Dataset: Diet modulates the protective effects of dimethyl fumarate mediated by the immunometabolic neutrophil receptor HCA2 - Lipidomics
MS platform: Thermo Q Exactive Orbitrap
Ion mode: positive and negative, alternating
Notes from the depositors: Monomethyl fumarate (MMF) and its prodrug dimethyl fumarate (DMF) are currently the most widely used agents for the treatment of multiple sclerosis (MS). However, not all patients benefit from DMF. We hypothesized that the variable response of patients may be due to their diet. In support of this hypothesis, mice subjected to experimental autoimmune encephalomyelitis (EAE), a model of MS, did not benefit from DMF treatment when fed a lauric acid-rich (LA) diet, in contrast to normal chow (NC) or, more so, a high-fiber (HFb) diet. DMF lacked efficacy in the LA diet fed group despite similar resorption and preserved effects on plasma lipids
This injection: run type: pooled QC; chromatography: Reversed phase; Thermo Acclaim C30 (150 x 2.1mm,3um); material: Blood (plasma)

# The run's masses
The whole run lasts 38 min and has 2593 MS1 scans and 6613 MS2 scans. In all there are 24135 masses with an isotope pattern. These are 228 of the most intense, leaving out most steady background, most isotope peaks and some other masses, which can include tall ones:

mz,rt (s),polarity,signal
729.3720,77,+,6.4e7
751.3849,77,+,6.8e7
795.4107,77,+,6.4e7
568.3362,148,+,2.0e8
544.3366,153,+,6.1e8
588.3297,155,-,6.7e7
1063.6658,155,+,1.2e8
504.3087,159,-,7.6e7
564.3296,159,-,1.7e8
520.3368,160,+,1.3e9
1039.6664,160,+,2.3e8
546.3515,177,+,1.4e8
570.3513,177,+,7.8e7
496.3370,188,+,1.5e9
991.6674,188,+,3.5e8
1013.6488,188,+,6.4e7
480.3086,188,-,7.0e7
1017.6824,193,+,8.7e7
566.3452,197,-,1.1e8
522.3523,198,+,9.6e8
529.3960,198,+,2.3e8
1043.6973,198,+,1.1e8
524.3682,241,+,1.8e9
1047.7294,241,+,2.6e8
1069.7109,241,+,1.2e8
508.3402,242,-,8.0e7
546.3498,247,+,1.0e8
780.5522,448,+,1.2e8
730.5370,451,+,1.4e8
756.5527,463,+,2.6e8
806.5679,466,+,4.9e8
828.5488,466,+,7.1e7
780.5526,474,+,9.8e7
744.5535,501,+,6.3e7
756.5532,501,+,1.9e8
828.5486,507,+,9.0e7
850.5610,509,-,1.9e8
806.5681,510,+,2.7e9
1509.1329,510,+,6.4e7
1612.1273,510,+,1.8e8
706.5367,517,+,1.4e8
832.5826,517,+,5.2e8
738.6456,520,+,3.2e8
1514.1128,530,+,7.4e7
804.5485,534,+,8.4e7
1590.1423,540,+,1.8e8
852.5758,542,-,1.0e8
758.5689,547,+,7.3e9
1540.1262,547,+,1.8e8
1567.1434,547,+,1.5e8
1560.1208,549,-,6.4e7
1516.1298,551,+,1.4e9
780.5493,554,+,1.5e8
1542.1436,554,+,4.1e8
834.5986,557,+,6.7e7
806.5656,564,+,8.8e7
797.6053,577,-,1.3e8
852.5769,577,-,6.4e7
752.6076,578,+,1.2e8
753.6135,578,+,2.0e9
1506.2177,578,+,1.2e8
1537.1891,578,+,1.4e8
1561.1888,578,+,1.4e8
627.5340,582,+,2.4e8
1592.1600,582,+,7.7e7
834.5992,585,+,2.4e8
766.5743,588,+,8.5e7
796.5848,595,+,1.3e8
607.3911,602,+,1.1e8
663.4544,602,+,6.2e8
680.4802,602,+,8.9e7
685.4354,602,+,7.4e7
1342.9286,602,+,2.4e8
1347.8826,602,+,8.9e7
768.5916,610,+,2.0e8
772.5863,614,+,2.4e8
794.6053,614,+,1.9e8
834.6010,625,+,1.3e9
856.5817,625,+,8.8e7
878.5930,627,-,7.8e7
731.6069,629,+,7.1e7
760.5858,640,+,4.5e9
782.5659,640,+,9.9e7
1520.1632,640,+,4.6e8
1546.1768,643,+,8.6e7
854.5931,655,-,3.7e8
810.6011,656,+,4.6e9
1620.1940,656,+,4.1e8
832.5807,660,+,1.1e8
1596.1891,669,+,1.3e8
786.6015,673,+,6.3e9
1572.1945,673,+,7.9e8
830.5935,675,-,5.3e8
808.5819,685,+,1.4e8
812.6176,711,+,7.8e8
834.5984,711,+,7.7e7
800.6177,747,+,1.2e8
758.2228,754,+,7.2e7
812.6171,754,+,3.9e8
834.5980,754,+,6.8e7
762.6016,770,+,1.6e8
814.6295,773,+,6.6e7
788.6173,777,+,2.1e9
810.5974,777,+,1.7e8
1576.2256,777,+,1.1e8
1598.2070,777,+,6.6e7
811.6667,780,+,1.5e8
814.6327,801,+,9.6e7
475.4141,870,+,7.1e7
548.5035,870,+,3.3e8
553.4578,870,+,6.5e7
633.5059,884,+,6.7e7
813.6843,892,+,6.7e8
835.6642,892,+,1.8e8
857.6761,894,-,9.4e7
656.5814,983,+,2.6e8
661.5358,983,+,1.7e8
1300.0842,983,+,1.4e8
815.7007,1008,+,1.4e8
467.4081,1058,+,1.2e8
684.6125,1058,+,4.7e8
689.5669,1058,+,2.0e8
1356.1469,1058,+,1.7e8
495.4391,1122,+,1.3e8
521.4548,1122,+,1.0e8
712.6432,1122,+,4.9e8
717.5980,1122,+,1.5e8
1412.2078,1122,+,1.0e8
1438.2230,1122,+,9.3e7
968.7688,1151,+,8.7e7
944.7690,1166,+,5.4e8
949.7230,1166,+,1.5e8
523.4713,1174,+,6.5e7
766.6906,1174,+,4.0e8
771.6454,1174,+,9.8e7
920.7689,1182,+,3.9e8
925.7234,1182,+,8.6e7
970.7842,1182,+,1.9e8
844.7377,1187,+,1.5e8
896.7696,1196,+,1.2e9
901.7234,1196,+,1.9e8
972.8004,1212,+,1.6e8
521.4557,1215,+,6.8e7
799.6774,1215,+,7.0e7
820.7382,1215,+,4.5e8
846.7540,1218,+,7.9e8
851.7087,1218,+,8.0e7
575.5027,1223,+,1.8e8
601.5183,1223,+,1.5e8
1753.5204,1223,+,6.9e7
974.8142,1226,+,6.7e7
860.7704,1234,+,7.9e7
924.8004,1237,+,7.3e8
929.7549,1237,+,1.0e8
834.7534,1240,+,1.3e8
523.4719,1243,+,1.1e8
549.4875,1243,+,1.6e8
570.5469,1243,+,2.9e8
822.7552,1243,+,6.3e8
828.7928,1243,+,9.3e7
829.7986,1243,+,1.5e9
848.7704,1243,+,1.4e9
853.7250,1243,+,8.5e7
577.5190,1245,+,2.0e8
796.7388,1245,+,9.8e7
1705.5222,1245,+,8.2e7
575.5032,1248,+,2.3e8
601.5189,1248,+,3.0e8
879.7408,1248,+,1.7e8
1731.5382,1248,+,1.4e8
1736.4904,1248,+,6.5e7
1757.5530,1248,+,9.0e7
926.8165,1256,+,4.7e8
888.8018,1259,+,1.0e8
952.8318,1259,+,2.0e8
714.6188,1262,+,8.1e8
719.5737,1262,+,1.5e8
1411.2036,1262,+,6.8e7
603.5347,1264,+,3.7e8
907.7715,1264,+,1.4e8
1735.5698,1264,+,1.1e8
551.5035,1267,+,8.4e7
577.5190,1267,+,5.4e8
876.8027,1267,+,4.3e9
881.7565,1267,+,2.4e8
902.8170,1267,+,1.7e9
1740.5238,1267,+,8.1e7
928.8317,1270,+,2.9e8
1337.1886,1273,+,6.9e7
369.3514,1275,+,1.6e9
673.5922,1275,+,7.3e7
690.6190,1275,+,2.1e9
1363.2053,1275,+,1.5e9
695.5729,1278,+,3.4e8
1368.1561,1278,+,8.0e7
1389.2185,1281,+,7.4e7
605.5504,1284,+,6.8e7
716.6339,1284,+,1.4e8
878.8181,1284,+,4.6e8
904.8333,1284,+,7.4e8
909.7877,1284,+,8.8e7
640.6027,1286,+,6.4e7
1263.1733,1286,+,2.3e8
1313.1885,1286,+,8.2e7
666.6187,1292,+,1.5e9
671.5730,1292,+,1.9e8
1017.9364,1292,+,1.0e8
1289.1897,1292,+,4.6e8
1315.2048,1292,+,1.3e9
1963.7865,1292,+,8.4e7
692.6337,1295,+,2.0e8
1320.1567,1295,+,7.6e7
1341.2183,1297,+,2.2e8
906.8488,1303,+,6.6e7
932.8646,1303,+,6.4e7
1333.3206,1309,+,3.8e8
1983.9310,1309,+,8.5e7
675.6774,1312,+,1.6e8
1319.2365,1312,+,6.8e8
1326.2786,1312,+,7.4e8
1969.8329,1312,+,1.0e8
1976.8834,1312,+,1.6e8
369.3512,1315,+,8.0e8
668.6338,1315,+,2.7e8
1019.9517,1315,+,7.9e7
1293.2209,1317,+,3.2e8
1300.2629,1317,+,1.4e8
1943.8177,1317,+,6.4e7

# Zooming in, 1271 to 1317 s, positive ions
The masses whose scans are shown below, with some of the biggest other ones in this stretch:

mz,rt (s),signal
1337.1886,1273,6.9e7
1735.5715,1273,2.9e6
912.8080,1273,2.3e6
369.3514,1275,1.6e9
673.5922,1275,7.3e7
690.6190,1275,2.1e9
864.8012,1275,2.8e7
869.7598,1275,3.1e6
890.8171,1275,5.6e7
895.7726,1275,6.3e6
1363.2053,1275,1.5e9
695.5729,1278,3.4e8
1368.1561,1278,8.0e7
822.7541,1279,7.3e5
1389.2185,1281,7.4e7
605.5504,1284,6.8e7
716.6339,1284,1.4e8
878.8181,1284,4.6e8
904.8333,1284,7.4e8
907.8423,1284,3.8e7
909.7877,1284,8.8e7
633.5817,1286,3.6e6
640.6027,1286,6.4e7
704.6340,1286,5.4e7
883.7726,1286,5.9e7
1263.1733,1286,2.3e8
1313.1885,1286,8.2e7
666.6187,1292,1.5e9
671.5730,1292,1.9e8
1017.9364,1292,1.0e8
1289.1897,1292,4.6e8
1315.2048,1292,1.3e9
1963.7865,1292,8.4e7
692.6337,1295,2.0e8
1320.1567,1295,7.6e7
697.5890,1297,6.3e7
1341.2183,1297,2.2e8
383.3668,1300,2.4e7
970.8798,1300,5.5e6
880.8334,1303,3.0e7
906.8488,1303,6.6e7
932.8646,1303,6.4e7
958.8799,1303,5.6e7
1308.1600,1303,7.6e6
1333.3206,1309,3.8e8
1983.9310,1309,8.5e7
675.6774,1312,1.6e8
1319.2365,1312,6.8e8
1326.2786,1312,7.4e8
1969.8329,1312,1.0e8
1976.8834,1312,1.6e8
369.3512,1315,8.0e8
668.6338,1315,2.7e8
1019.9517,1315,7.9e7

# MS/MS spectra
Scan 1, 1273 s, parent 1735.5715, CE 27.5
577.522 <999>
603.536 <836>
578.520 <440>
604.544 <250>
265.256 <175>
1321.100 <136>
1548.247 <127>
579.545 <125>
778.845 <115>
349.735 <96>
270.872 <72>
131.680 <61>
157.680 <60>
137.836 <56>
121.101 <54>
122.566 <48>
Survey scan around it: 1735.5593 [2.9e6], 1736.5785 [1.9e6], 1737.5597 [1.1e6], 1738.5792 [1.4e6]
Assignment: Composition C110H208NO12+; not identified further. This ion alone may not settle the call. Much of the strong signal is not assigned to this ion.

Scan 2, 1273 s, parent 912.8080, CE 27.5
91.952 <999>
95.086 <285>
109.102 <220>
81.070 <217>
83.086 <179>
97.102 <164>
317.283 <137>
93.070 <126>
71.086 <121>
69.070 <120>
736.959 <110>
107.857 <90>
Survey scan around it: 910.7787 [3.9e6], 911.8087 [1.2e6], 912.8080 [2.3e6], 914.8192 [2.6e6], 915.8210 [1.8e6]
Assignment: Tentative composition C58H106NO6+. A better scan would help confirm this.
Fragment ions:
  m/z 69.070 C5H9+
  m/z 71.086 C5H11+
  m/z 81.070 C6H9+
  m/z 83.086 C6H11+
  m/z 93.070 C7H9+
  m/z 95.086 C7H11+
  m/z 97.102 C7H13+
  m/z 109.102 C8H13+
  m/z 317.283 C22H37O+

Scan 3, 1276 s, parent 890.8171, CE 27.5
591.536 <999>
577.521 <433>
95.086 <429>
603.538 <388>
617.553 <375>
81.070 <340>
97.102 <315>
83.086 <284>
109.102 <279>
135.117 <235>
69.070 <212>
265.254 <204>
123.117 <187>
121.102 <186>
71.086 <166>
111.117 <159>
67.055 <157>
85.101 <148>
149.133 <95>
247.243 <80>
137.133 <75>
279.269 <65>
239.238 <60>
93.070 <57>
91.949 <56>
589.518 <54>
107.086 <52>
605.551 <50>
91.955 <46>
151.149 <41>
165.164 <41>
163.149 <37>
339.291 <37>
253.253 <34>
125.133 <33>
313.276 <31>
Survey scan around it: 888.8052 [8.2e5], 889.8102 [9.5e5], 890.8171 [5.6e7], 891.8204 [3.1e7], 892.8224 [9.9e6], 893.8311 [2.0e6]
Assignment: Level 3: TG 53:2 | C56H104O6 | [M+NH4]+.
Fragment ions:
  m/z 67.055 C5H7+
  m/z 69.070 C5H9+
  m/z 71.086 C5H11+
  m/z 81.070 C6H9+
  m/z 83.086 C6H11+
  m/z 85.101 C6H13+
  m/z 93.070 C7H9+
  m/z 95.086 C7H11+
  m/z 97.102 C7H13+
  m/z 107.086 C8H11+
  m/z 109.102 C8H13+
  m/z 111.117 C8H15+
  m/z 121.102 C9H13+
  m/z 123.117 C9H15+
  m/z 135.117 C10H15+
  m/z 137.133 C10H17+
  m/z 149.133 C11H17+
  m/z 151.149 C11H19+
  m/z 165.164 C12H21+
  m/z 239.238 C16H31O+
  m/z 247.243 C18H31+
  m/z 265.254 C18H33O+
  m/z 279.269 C19H35O+
  m/z 577.521 C37H69O4+
  m/z 589.518 C38H69O4+
  m/z 591.536 C38H71O4+
  m/z 603.538 C39H71O4+
  m/z 605.551 C39H73O4+
  m/z 617.553 C40H73O4+

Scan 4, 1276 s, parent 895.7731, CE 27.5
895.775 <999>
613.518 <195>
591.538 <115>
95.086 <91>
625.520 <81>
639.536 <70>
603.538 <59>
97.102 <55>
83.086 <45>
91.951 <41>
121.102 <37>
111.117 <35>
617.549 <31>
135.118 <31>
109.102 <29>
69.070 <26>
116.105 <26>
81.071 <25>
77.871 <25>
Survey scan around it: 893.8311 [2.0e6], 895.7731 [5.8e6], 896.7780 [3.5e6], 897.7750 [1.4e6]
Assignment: Elutes with scan 3, and together they fit one molecule, C56H104O6, as [M+NH4]+ there and [M+Na]+ here. That would make the ion C56H104NaO6+.
Fragment ions:
  m/z 69.070 C5H9+
  m/z 81.071 C6H9+
  m/z 83.086 C6H11+
  m/z 95.086 C7H11+
  m/z 97.102 C7H13+
  m/z 109.102 C8H13+
  m/z 111.117 C8H15+
  m/z 121.102 C9H13+
  m/z 135.118 C10H15+
  m/z 625.520 C39H70NaO4+
  m/z 639.536 C40H72NaO4+
  m/z 895.775 precursor

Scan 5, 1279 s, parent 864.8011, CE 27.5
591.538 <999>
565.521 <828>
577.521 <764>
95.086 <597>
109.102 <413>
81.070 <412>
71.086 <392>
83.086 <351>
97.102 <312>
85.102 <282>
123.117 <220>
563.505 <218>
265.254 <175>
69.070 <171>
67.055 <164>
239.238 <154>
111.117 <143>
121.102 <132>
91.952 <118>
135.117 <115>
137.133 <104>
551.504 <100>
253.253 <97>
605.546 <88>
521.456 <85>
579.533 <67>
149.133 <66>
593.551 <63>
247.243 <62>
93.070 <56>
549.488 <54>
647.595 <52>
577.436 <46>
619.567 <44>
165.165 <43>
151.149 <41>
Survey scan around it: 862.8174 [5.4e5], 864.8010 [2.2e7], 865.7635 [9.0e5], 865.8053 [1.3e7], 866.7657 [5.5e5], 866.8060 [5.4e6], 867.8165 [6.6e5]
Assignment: [M+NH4]+ of TG 51:1, C54H102O6 (rule-based lipid annotation).
Fragment ions:
  m/z 67.055 C5H7+
  m/z 69.070 C5H9+
  m/z 71.086 C5H11+
  m/z 81.070 C6H9+
  m/z 83.086 C6H11+
  m/z 85.102 C6H13+
  m/z 93.070 C7H9+
  m/z 95.086 C7H11+
  m/z 97.102 C7H13+
  m/z 109.102 C8H13+
  m/z 111.117 C8H15+
  m/z 121.102 C9H13+
  m/z 123.117 C9H15+
  m/z 135.117 C10H15+
  m/z 137.133 C10H17+
  m/z 149.133 C11H17+
  m/z 151.149 C11H19+
  m/z 165.165 C12H21+
  m/z 239.238 C16H31O+
  m/z 247.243 C18H31+
  m/z 253.253 C17H33O+
  m/z 265.254 C18H33O+
  m/z 521.456 C33H61O4+
  m/z 549.488 C35H65O4+
  m/z 551.504 C35H67O4+
  m/z 563.505 C36H67O4+
  m/z 565.521 C36H69O4+
  m/z 577.521 C37H69O4+
  m/z 579.533 C37H71O4+
  m/z 591.538 C38H71O4+
  m/z 593.551 C38H73O4+
  m/z 619.567 C40H75O4+
  m/z 647.595 C42H79O4+

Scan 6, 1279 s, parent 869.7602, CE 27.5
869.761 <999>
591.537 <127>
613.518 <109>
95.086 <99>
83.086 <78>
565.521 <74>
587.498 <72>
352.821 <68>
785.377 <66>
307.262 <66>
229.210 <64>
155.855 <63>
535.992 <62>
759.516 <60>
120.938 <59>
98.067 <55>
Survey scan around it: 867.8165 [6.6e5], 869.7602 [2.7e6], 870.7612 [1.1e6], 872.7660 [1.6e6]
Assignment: Elutes with scan 5, and the two masses fit one molecule, C54H102O6, as [M+NH4]+ there and [M+Na]+ here. So this ion is probably C54H102NaO6+.
Fragment ions:
  m/z 83.086 C6H11+
  m/z 95.086 C7H11+
  m/z 587.498 C36H68NaO4+
  m/z 613.518 C38H70NaO4+
  m/z 869.761 precursor

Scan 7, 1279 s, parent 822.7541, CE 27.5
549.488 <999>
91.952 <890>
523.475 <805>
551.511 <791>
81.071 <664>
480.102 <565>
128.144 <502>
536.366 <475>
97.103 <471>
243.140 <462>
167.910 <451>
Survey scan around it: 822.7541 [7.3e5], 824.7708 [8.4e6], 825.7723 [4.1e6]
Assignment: Composition C51H100NO6+; not identified further. Likely class: Glycerolipids.
Fragment ions:
  m/z 81.071 C6H9+
  m/z 97.103 C7H13+
  m/z 243.140 C16H19O2+
  m/z 523.475 C33H63O4+
  m/z 549.488 C35H65O4+

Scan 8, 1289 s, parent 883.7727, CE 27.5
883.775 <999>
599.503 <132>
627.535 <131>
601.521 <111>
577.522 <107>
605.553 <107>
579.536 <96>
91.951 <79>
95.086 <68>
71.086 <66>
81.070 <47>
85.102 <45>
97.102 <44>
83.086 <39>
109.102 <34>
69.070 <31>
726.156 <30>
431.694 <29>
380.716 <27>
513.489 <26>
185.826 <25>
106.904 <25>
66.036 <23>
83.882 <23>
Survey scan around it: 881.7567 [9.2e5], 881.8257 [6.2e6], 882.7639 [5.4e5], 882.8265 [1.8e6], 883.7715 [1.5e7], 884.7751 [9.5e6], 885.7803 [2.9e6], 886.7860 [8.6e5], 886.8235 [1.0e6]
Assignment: Likely formula C55H104O6 ([M+Na]+, ion C55H104NaO6+). Likely class: Glycerolipids.
Fragment ions:
  m/z 69.070 C5H9+
  m/z 71.086 C5H11+
  m/z 81.070 C6H9+
  m/z 83.086 C6H11+
  m/z 85.102 C6H13+
  m/z 95.086 C7H11+
  m/z 97.102 C7H13+
  m/z 109.102 C8H13+
  m/z 513.489 C32H65O4+
  m/z 599.503 C37H68NaO4+
  m/z 627.535 C39H72NaO4+
  m/z 883.775 precursor

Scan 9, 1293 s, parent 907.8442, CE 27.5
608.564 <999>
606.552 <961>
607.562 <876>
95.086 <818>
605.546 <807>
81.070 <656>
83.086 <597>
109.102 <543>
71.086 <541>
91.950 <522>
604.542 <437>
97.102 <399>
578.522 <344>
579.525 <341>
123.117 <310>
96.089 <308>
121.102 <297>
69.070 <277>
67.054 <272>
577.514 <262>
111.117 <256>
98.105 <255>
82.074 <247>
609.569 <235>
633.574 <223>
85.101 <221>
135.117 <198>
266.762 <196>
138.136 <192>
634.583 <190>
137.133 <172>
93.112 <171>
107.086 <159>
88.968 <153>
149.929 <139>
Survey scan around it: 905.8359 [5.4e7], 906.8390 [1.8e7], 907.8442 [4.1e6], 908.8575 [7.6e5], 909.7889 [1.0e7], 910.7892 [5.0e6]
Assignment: Composition C56H111N2O6+; not identified further. This ion alone may not settle the call.
Fragment ions:
  m/z 67.054 C5H7+
  m/z 69.070 C5H9+
  m/z 71.086 C5H11+
  m/z 81.070 C6H9+
  m/z 83.086 C6H11+
  m/z 85.101 C6H13+
  m/z 95.086 C7H11+
  m/z 97.102 C7H13+
  m/z 107.086 C8H11+
  m/z 109.102 C8H13+
  m/z 111.117 C8H15+
  m/z 121.102 C9H13+
  m/z 123.117 C9H15+
  m/z 135.117 C10H15+
  m/z 137.133 C10H17+
  m/z 577.514 C32H69N2O6+
  m/z 605.546 C34H73N2O6+
  m/z 606.552 C38H72NO4+
  m/z 608.564 C38H74NO4+
  m/z 634.583 C40H76NO4+

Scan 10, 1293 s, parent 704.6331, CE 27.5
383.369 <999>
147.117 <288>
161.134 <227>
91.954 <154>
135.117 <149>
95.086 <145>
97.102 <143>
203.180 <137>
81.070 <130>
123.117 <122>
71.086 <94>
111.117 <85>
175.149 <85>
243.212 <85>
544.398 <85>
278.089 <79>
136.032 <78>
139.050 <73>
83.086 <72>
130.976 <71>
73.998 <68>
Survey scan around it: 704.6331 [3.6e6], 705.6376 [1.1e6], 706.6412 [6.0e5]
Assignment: Likely formula C48H78O2 ([M+NH4]+, ion C48H82NO2+). Likely class: Steroids and steroid derivatives.
Candidates for C48H78O2 [M+NH4]+, with the chance of each:
  50% CCCCCC=CCC=CCC=CCCCCCCC(=O)OC1CCC2(C)C(=CCC3C2CCC2(C)C(C(C)C=CC(C)C(C)C)CCC32)C1
  6% CCC=CCC=CCC=CCC=CCCCCCC(=O)OC1CCC2(C)C(=CCC3C2CCC2(C)C(C(C)CCC(CC)C(C)C)CCC32)C1
  44% not listed
Fragment ions:
  m/z 71.086 C5H11+
  m/z 81.070 C6H9+
  m/z 83.086 C6H11+
  m/z 95.086 C7H11+
  m/z 97.102 C7H13+
  m/z 111.117 C8H15+
  m/z 123.117 C9H15+
  m/z 135.117 C10H15+
  m/z 147.117 C11H15+
  m/z 161.134 C12H17+
  m/z 175.149 C13H19+
  m/z 203.180 C15H23+
  m/z 243.212 C18H27+
  m/z 383.369 C28H47+

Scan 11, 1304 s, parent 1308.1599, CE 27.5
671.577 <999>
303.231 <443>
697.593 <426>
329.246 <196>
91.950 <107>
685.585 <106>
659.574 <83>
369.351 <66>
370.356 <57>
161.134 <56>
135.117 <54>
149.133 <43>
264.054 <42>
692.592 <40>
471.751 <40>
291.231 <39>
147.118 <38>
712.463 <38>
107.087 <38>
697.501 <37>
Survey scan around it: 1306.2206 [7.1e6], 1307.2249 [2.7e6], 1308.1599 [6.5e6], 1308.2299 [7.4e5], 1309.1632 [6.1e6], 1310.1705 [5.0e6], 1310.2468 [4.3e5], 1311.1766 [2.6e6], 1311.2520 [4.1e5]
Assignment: Fragments with one fitting formula: 161.134 C12H17+, 135.117 C10H15+.

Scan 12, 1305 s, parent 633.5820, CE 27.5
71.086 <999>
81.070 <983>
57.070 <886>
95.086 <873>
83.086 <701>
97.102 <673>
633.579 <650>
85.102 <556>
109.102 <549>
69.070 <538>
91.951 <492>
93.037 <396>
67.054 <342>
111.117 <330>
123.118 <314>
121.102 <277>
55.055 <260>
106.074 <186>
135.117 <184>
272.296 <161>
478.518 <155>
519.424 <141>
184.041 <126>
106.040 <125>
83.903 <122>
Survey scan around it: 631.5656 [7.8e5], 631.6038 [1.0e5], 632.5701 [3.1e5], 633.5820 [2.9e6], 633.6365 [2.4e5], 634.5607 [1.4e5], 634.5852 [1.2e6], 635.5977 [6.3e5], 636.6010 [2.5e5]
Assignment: Tentative composition C41H77O4+.
Fragment ions:
  m/z 55.055 C4H7+
  m/z 57.070 C4H9+
  m/z 67.054 C5H7+
  m/z 69.070 C5H9+
  m/z 71.086 C5H11+
  m/z 81.070 C6H9+
  m/z 83.086 C6H11+
  m/z 85.102 C6H13+
  m/z 95.086 C7H11+
  m/z 97.102 C7H13+
  m/z 109.102 C8H13+
  m/z 111.117 C8H15+
  m/z 121.102 C9H13+
  m/z 123.118 C9H15+
  m/z 135.117 C10H15+
  m/z 633.579 precursor

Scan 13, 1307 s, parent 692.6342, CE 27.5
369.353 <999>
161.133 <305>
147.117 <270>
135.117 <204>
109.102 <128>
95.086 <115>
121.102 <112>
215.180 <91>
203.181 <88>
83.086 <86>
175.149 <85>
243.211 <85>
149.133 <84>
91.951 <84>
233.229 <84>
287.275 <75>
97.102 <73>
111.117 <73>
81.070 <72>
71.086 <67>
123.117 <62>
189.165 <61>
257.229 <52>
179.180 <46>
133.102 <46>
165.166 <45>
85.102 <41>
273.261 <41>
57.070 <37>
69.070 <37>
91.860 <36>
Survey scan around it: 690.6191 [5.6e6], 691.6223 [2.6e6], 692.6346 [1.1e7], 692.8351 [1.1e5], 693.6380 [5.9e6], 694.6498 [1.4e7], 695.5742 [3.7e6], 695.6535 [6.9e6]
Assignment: Lipid: CE 20:3 (C47H78O2, [M+NH4]+).
Fragment ions:
  m/z 71.086 C5H11+
  m/z 81.070 C6H9+
  m/z 83.086 C6H11+
  m/z 85.102 C6H13+
  m/z 95.086 C7H11+
  m/z 97.102 C7H13+
  m/z 109.102 C8H13+
  m/z 111.117 C8H15+
  m/z 121.102 C9H13+
  m/z 123.117 C9H15+
  m/z 133.102 C10H13+
  m/z 135.117 C10H15+
  m/z 147.117 C11H15+
  m/z 149.133 C11H17+
  m/z 161.133 C12H17+
  m/z 165.166 C12H21+
  m/z 175.149 C13H19+
  m/z 179.180 C13H23+
  m/z 189.165 C14H21+
  m/z 203.181 C15H23+
  m/z 215.180 C16H23+
  m/z 233.229 C17H29+
  m/z 243.211 C18H27+
  m/z 257.229 C19H29+
  m/z 273.261 C20H33+
  m/z 287.275 C21H35+
  m/z 369.353 C27H45+

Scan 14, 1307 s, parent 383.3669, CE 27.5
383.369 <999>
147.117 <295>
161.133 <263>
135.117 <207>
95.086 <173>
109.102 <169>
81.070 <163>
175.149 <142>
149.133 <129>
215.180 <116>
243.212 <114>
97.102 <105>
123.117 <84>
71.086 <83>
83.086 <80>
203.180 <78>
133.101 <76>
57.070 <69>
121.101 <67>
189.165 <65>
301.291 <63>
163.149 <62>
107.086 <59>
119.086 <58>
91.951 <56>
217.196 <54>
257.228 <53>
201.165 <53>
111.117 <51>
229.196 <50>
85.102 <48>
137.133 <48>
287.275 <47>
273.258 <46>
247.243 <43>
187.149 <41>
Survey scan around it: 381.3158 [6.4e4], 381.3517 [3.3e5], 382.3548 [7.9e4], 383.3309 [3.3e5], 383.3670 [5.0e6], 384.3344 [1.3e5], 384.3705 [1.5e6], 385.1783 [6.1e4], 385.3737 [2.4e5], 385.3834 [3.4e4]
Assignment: Composition C28H47+; not identified further. Likely class: Steroids and steroid derivatives.
Candidates, with the chance of each:
  26% Campesterol, CC(C)C(C)CCC(C)C1CCC2C3CC=C4CC(O)CCC4(C)C3CCC12C as [M+H-H2O]+
  4% 6alpha-hydroxycampestanol, CC(C)C(C)CCC(C)C1CCC2C3CC(O)C4CC(O)CCC4(C)C3CCC12C as [M+H-2H2O]+
  70% not listed
Fragment ions:
  m/z 57.070 C4H9+
  m/z 71.086 C5H11+
  m/z 81.070 C6H9+
  m/z 83.086 C6H11+
  m/z 85.102 C6H13+
  m/z 95.086 C7H11+
  m/z 97.102 C7H13+
  m/z 107.086 C8H11+
  m/z 109.102 C8H13+
  m/z 111.117 C8H15+
  m/z 119.086 C9H11+
  m/z 121.101 C9H13+
  m/z 123.117 C9H15+
  m/z 133.101 C10H13+
  m/z 135.117 C10H15+
  m/z 137.133 C10H17+
  m/z 147.117 C11H15+
  m/z 149.133 C11H17+
  m/z 161.133 C12H17+
  m/z 163.149 C12H19+
  m/z 175.149 C13H19+
  m/z 187.149 C14H19+
  m/z 189.165 C14H21+
  m/z 201.165 C15H21+
  m/z 203.180 C15H23+
  m/z 215.180 C16H23+
  m/z 217.196 C16H25+
  m/z 229.196 C17H25+
  m/z 243.212 C18H27+
  m/z 247.243 C18H31+
  m/z 257.228 C19H29+
  m/z 273.258 C20H33+
  m/z 287.275 C21H35+
  m/z 301.291 C22H37+
  m/z 383.369 precursor

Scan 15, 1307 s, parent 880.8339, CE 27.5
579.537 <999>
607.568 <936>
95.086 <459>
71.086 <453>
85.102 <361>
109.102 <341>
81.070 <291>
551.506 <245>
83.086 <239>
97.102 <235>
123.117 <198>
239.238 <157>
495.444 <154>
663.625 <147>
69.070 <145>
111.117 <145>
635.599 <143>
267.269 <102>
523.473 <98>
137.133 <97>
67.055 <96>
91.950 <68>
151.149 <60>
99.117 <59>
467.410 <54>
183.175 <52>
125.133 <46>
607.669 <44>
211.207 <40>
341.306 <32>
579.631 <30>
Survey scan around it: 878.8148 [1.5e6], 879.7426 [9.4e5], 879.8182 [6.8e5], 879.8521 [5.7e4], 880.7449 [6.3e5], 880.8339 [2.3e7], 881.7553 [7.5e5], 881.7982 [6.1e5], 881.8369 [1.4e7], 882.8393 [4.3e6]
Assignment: Lipid: TG 52:0 (C55H106O6, [M+NH4]+). Only the total of carbons and double bonds is known.
Fragment ions:
  m/z 67.055 C5H7+
  m/z 69.070 C5H9+
  m/z 71.086 C5H11+
  m/z 81.070 C6H9+
  m/z 83.086 C6H11+
  m/z 85.102 C6H13+
  m/z 95.086 C7H11+
  m/z 97.102 C7H13+
  m/z 99.117 C7H15+
  m/z 109.102 C8H13+
  m/z 111.117 C8H15+
  m/z 123.117 C9H15+
  m/z 125.133 C9H17+
  m/z 137.133 C10H17+
  m/z 151.149 C11H19+
  m/z 183.175 C12H23O+
  m/z 211.207 C14H27O+
  m/z 239.238 C16H31O+
  m/z 267.269 C18H35O+
  m/z 467.410 C29H55O4+
  m/z 495.444 C31H59O4+
  m/z 523.473 C33H63O4+
  m/z 551.506 C35H67O4+
  m/z 579.537 C37H71O4+
  m/z 607.568 C39H75O4+
  m/z 635.599 C41H79O4+
  m/z 663.625 C43H83O4+

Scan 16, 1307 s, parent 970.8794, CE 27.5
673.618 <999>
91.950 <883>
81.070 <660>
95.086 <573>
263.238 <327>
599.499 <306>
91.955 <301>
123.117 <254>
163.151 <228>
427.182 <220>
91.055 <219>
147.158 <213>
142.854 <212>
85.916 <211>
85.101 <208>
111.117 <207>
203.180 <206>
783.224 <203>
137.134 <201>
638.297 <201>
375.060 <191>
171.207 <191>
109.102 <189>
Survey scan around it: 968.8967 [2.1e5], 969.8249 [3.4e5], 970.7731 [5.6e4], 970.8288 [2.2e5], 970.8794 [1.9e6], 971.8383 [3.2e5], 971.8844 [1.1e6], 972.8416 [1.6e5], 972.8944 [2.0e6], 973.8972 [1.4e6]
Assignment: Composition C62H116NO6+; not identified further. Likely class: Glycerolipids.
Fragment ions:
  m/z 81.070 C6H9+
  m/z 85.101 C6H13+
  m/z 91.055 C7H7+
  m/z 95.086 C7H11+
  m/z 109.102 C8H13+
  m/z 111.117 C8H15+
  m/z 123.117 C9H15+
  m/z 137.134 C10H17+
  m/z 203.180 C15H23+
  m/z 263.238 C18H31O+
  m/z 673.618 C44H81O4+

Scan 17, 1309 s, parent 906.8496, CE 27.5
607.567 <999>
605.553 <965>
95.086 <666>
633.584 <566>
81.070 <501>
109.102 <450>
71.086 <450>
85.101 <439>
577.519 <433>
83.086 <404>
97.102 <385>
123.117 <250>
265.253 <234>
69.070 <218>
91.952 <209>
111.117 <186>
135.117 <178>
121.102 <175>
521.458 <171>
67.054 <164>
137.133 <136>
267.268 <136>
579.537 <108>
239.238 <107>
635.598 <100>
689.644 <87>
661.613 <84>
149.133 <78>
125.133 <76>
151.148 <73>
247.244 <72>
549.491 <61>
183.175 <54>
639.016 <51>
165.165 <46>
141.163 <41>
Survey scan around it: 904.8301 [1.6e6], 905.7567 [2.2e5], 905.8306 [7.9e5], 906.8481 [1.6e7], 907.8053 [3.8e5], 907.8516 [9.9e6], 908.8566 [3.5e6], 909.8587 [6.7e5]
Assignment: Level 3: TG 54:1 | C57H108O6 | [M+NH4]+.
Fragment ions:
  m/z 67.054 C5H7+
  m/z 69.070 C5H9+
  m/z 71.086 C5H11+
  m/z 81.070 C6H9+
  m/z 83.086 C6H11+
  m/z 85.101 C6H13+
  m/z 95.086 C7H11+
  m/z 97.102 C7H13+
  m/z 109.102 C8H13+
  m/z 111.117 C8H15+
  m/z 121.102 C9H13+
  m/z 123.117 C9H15+
  m/z 125.133 C9H17+
  m/z 135.117 C10H15+
  m/z 137.133 C10H17+
  m/z 141.163 C10H21+
  m/z 149.133 C11H17+
  m/z 151.148 C11H19+
  m/z 165.165 C12H21+
  m/z 183.175 C12H23O+
  m/z 239.238 C16H31O+
  m/z 247.244 C18H31+
  m/z 265.253 C18H33O+
  m/z 267.268 C18H35O+
  m/z 521.458 C33H61O4+
  m/z 549.491 C35H65O4+
  m/z 577.519 C37H69O4+
  m/z 579.537 C37H71O4+
  m/z 605.553 C39H73O4+
  m/z 607.567 C39H75O4+
  m/z 633.584 C41H77O4+
  m/z 635.598 C41H79O4+
  m/z 661.613 C43H81O4+
  m/z 689.644 C45H85O4+

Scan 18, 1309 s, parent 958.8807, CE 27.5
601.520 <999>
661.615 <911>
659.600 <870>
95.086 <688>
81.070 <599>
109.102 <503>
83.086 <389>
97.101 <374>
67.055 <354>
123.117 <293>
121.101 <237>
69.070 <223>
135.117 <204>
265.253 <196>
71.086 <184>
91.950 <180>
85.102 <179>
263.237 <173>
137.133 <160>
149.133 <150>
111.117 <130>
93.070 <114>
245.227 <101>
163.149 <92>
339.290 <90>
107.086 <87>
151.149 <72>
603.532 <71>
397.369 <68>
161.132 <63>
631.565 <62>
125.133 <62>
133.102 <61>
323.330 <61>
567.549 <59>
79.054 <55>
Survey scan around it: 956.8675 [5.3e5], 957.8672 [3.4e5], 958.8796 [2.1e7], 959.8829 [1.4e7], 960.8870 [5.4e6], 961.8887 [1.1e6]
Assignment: Level 3: TG 58:3 | C61H112O6 | [M+NH4]+.
Fragment ions:
  m/z 67.055 C5H7+
  m/z 69.070 C5H9+
  m/z 71.086 C5H11+
  m/z 79.054 C6H7+
  m/z 81.070 C6H9+
  m/z 83.086 C6H11+
  m/z 85.102 C6H13+
  m/z 93.070 C7H9+
  m/z 95.086 C7H11+
  m/z 97.101 C7H13+
  m/z 107.086 C8H11+
  m/z 109.102 C8H13+
  m/z 111.117 C8H15+
  m/z 121.101 C9H13+
  m/z 123.117 C9H15+
  m/z 125.133 C9H17+
  m/z 133.102 C10H13+
  m/z 135.117 C10H15+
  m/z 137.133 C10H17+
  m/z 149.133 C11H17+
  m/z 151.149 C11H19+
  m/z 161.132 C12H17+
  m/z 163.149 C12H19+
  m/z 245.227 C18H29+
  m/z 263.237 C18H31O+
  m/z 265.253 C18H33O+
  m/z 323.330 C22H43O+
  m/z 339.290 C21H39O3+
  m/z 397.369 C25H49O3+
  m/z 567.549 C40H71O+
  m/z 601.520 C39H69O4+
  m/z 603.532 C39H71O4+
  m/z 631.565 C41H75O4+
  m/z 659.600 C43H79O4+
  m/z 661.615 C43H81O4+

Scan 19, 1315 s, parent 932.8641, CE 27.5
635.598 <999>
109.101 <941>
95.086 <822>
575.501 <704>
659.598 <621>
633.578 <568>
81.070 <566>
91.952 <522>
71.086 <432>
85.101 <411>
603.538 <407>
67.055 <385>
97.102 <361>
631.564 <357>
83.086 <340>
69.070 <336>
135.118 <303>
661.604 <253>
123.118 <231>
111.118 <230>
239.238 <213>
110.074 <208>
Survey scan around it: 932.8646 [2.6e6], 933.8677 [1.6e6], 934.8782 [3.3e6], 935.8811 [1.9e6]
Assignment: Composition C59H114NO6+; not identified further. Likely class: Glycerolipids.
Fragment ions:
  m/z 67.055 C5H7+
  m/z 69.070 C5H9+
  m/z 71.086 C5H11+
  m/z 81.070 C6H9+
  m/z 83.086 C6H11+
  m/z 85.101 C6H13+
  m/z 95.086 C7H11+
  m/z 97.102 C7H13+
  m/z 109.101 C8H13+
  m/z 111.118 C8H15+
  m/z 123.118 C9H15+
  m/z 135.118 C10H15+
  m/z 239.238 C16H31O+
  m/z 575.501 C37H67O4+
  m/z 603.538 C39H71O4+
  m/z 631.564 C41H75O4+
  m/z 635.598 C41H79O4+
  m/z 659.598 C43H79O4+

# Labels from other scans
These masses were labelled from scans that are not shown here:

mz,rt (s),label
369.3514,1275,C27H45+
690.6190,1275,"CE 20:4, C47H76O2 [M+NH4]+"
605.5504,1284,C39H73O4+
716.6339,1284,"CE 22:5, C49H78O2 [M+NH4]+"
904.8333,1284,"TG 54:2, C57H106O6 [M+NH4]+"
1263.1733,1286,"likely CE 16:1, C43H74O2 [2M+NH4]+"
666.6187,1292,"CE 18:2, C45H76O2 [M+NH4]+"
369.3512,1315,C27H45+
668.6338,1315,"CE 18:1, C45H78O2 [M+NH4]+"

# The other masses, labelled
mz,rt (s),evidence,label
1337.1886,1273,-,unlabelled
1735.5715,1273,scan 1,probably C110H208NO12+ (the spectrum may be mixed)
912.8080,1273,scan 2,tentatively C58H106NO6+
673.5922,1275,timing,probably [M+H]+ of the molecule that gives 690.6190 (CE 20:4)
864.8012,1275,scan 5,"TG 51:1, C54H102O6 [M+NH4]+"
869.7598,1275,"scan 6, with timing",probably [M+Na]+ of the molecule that gives 864.8012 (TG 51:1)
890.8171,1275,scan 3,"TG 53:2, C56H104O6 [M+NH4]+"
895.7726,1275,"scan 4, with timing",probably [M+Na]+ of the molecule that gives 890.8171 (TG 53:2)
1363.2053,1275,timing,probably [2M+NH4]+ of the molecule that gives 690.6190 (CE 20:4)
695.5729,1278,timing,probably [M+Na]+ of the molecule that gives 690.6190 (CE 20:4)
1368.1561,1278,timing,probably [2M+Na]+ of the molecule that gives 690.6190 (CE 20:4)
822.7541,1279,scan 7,C51H100NO6+
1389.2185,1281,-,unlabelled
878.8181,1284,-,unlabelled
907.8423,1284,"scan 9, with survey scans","probably an isotope peak of 904.8333, and not the ion that its scan alone suggests"
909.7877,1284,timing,probably [M+Na]+ of the molecule that gives 904.8333 (TG 54:2)
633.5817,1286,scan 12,tentatively C41H77O4+
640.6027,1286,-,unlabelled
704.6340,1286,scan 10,probably C48H78O2 [M+NH4]+
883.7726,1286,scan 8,probably C55H104O6 [M+Na]+
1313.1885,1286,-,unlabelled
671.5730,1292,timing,probably [M+Na]+ of the molecule that gives 666.6187 (CE 18:2)
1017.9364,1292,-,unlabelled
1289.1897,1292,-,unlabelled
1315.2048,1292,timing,probably [2M+NH4]+ of the molecule that gives 666.6187 (CE 18:2)
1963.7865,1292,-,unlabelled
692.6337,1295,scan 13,"CE 20:3, C47H78O2 [M+NH4]+"
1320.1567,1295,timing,probably [2M+Na]+ of the molecule that gives 666.6187 (CE 18:2)
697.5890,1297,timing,probably [M+Na]+ of the molecule that gives 692.6337 (CE 20:3)
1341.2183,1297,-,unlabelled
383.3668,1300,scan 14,C28H47+
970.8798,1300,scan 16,C62H116NO6+
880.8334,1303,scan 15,"TG 52:0, C55H106O6 [M+NH4]+"
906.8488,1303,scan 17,"TG 54:1, C57H108O6 [M+NH4]+"
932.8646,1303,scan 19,C59H114NO6+
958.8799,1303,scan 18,"TG 58:3, C61H112O6 [M+NH4]+"
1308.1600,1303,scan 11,unlabelled
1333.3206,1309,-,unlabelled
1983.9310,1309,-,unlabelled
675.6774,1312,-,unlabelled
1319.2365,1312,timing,probably [2M+NH4]+ of the molecule that gives 668.6338 (CE 18:1)
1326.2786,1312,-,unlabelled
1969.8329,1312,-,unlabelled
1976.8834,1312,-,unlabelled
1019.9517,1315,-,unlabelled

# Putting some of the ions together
- At 1275 s, 2 masses probably come from one molecule, TG 53:2 (C56H104O6): 890.8171 [M+NH4]+ and 895.7726 [M+Na]+.
- At 1275 s, 2 masses probably come from one molecule, TG 51:1 (C54H102O6): 864.8012 [M+NH4]+ and 869.7598 [M+Na]+.
- At 1275 s, 5 masses probably come from one molecule, CE 20:4 (C47H76O2): 690.6190 [M+NH4]+, 673.5922 [M+H]+, 695.5729 [M+Na]+, 1368.1561 [2M+Na]+ and 1363.2053 [2M+NH4]+.
- At 1284 s, 2 masses probably come from one molecule, TG 54:2 (C57H106O6): 904.8333 [M+NH4]+ and 909.7877 [M+Na]+.
- At 1292 s, 4 masses probably come from one molecule, CE 18:2 (C45H76O2): 666.6187 [M+NH4]+, 671.5730 [M+Na]+, 1320.1567 [2M+Na]+ and 1315.2048 [2M+NH4]+.
- At 1295 s, 2 masses probably come from one molecule, CE 20:3 (C47H78O2): 692.6337 [M+NH4]+ and 697.5890 [M+Na]+.
- At 1315 s, 2 masses probably come from one molecule, CE 18:1 (C45H78O2): 668.6338 [M+NH4]+ and 1319.2365 [2M+NH4]+.